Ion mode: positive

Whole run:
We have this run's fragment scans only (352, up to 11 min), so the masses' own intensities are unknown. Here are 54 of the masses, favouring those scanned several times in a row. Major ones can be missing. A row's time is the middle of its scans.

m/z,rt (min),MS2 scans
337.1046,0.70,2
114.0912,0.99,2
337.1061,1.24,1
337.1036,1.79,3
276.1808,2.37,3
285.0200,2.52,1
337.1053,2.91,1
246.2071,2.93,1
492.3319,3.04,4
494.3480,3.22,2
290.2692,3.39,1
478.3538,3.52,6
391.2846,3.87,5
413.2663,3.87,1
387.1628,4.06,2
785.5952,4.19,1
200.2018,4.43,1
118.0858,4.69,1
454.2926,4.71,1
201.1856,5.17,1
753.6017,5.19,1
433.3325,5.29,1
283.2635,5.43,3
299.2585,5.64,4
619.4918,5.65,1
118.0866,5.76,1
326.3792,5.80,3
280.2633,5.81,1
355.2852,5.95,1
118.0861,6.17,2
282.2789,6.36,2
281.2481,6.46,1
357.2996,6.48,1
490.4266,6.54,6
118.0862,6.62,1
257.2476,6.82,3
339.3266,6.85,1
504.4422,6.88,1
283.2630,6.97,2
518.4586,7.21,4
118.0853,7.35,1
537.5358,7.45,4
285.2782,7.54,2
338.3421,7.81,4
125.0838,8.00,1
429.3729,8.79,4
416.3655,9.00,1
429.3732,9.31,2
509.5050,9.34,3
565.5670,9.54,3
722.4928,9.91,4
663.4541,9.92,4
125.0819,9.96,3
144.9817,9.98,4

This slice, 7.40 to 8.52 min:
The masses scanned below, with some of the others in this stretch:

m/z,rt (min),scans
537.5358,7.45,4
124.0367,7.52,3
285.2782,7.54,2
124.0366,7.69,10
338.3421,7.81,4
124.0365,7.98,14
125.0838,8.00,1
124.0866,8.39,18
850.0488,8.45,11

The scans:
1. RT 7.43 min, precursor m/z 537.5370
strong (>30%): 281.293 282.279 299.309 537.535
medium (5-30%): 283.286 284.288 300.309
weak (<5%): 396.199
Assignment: Tentatively N-[2-(hexadecanoylamino)ethyl]hexadecanamide, CCCCCCCCCCCCCCCC(=O)NCCNC(=O)CCCCCCCCCCCCCCC or a related isomer (C34H68N2O2, [M+H]+). Estimated probability 0.61. Class: Fatty Acyls. A better scan would help confirm this.

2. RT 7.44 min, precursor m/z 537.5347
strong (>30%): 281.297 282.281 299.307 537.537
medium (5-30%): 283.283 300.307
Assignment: Ion formula C34H69N2O2+; adduct and structure open. A better scan would help confirm this.

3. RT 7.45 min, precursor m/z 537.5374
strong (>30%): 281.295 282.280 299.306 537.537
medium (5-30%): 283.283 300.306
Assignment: Tentatively N-[2-(hexadecanoylamino)ethyl]hexadecanamide, CCCCCCCCCCCCCCCC(=O)NCCNC(=O)CCCCCCCCCCCCCCC or a related isomer (C34H68N2O2, [M+H]+). Estimated probability 0.66. Class: Fatty Acyls.

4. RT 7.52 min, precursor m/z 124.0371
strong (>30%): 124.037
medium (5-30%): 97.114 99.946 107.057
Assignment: Ion formula probably C4H7NNaO2+. A better scan would help confirm this.

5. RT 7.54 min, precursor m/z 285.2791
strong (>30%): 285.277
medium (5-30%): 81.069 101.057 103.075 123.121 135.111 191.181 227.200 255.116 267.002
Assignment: Ion formula probably C18H37O2+.

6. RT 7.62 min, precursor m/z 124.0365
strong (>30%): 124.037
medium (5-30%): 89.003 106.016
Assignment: Ion formula probably C4H7NNaO2+. A better scan would help confirm this.

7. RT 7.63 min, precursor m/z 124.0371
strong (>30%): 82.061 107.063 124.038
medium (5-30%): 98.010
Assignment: Ion formula probably C4H7NNaO2+. A better scan would help confirm this.

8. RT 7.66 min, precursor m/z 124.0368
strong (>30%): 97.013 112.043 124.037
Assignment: C4H7NNaO2+; most likely C4H7NO2 as [M+Na]+. No structure assigned. A better scan would help confirm this. Estimated probability 0.70.

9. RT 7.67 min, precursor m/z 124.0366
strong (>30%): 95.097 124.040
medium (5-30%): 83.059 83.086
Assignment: Ion formula probably C4H7NNaO2+. A better scan would help confirm this.

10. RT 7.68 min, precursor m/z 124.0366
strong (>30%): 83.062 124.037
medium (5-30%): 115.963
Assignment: Ion formula probably C4H7NNaO2+. A better scan would help confirm this.

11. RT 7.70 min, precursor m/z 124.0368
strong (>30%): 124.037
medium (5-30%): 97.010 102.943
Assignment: Ion formula probably C4H7NNaO2+. A better scan would help confirm this.

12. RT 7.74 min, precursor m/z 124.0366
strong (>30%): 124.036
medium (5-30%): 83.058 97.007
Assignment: Ion formula probably C4H7NNaO2+. A better scan would help confirm this.

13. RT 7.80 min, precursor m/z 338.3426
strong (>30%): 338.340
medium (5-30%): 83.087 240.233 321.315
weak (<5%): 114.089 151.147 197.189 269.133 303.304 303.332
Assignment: Mass differences fit NH3 to 321.315, H2O + NH3 to 303.304. Ion formula C22H44NO+; adduct and structure open.

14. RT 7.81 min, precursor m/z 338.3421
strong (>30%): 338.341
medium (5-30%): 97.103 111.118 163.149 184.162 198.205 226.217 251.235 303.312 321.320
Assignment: Ion formula probably C22H44NO+.

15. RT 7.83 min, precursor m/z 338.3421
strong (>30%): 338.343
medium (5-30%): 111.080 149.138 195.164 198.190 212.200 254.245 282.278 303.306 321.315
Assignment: Mass differences fit NH3 to 321.315, C4H8 to 282.278. Ion formula probably C22H44NO+.

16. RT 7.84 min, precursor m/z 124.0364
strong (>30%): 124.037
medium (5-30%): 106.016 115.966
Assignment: Ion formula probably C4H7NNaO2+. A better scan would help confirm this.

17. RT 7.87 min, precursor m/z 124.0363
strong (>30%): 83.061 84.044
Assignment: Ion formula probably C4H7NNaO2+. A better scan would help confirm this. Estimated probability 0.67.

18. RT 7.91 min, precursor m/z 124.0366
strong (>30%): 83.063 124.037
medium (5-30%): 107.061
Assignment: Ion formula probably C4H7NNaO2+. A better scan would help confirm this.

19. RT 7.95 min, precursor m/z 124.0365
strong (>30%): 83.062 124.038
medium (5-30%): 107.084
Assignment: Ion formula probably C4H7NNaO2+. A better scan would help confirm this.

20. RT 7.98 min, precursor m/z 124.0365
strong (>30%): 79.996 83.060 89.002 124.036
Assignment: Ion formula probably C4H7NNaO2+. A better scan would help confirm this.

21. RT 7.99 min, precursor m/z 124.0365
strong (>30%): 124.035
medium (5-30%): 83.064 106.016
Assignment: Ion formula probably C4H7NNaO2+. A better scan would help confirm this.

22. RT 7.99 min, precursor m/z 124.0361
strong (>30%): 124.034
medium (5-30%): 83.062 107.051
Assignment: Ion formula probably C4H7NNaO2+. A better scan would help confirm this.

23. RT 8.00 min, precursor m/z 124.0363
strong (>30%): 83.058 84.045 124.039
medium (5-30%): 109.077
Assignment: Ion formula probably C4H7NNaO2+. A better scan would help confirm this.

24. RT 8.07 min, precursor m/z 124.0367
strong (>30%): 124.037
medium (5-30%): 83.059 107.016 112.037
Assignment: Ion formula probably C4H7NNaO2+. A better scan would help confirm this.

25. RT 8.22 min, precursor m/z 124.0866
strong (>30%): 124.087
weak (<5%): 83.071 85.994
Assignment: Ion formula C6H10N3+; adduct and structure open. A better scan would help confirm this.

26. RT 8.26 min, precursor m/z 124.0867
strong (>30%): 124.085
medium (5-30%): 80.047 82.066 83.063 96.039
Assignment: Ion formula C6H10N3+; adduct and structure open. A better scan would help confirm this.

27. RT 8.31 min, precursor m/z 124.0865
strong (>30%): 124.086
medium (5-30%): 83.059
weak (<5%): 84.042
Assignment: Ion formula C6H10N3+; adduct and structure open. A better scan would help confirm this.

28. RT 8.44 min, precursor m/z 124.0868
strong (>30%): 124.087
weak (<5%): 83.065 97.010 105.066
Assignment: C6H10N3+; most likely C6H9N3 as [M+H]+. No structure assigned.

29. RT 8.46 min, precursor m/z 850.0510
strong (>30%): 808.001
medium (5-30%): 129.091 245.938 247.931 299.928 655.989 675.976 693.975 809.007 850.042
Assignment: Mass differences fit C3H6 to 808.001. Fragments with one fitting formula: 129.091 C7H13O2+.

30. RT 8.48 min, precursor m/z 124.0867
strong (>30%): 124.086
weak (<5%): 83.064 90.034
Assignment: Ion formula C6H10N3+; adduct and structure open. A better scan would help confirm this.

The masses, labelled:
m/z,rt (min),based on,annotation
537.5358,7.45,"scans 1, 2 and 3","tentatively N-[2-(hexadecanoylamino)ethyl]hexadecanamide or an isomer, C34H68N2O2 [M+H]+, usually a lab contaminant"
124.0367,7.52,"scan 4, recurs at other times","tentatively C4H7NNaO2+ (perhaps background, or a peak's tail)"
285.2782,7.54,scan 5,tentatively C18H37O2+
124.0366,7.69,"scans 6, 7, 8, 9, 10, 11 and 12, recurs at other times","probably C4H7NO2 [M+Na]+ (perhaps background, or a peak's tail)"
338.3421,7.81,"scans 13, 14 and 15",probably C22H44NO+
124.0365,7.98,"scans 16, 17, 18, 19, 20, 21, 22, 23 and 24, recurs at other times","tentatively C4H7NNaO2+ (perhaps background, or a peak's tail)"
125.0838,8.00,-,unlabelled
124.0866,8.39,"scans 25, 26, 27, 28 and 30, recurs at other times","probably C6H9N3 [M+H]+ (perhaps background, or a peak's tail)"
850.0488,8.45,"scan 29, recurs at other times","unlabelled (perhaps background, or a peak's tail)"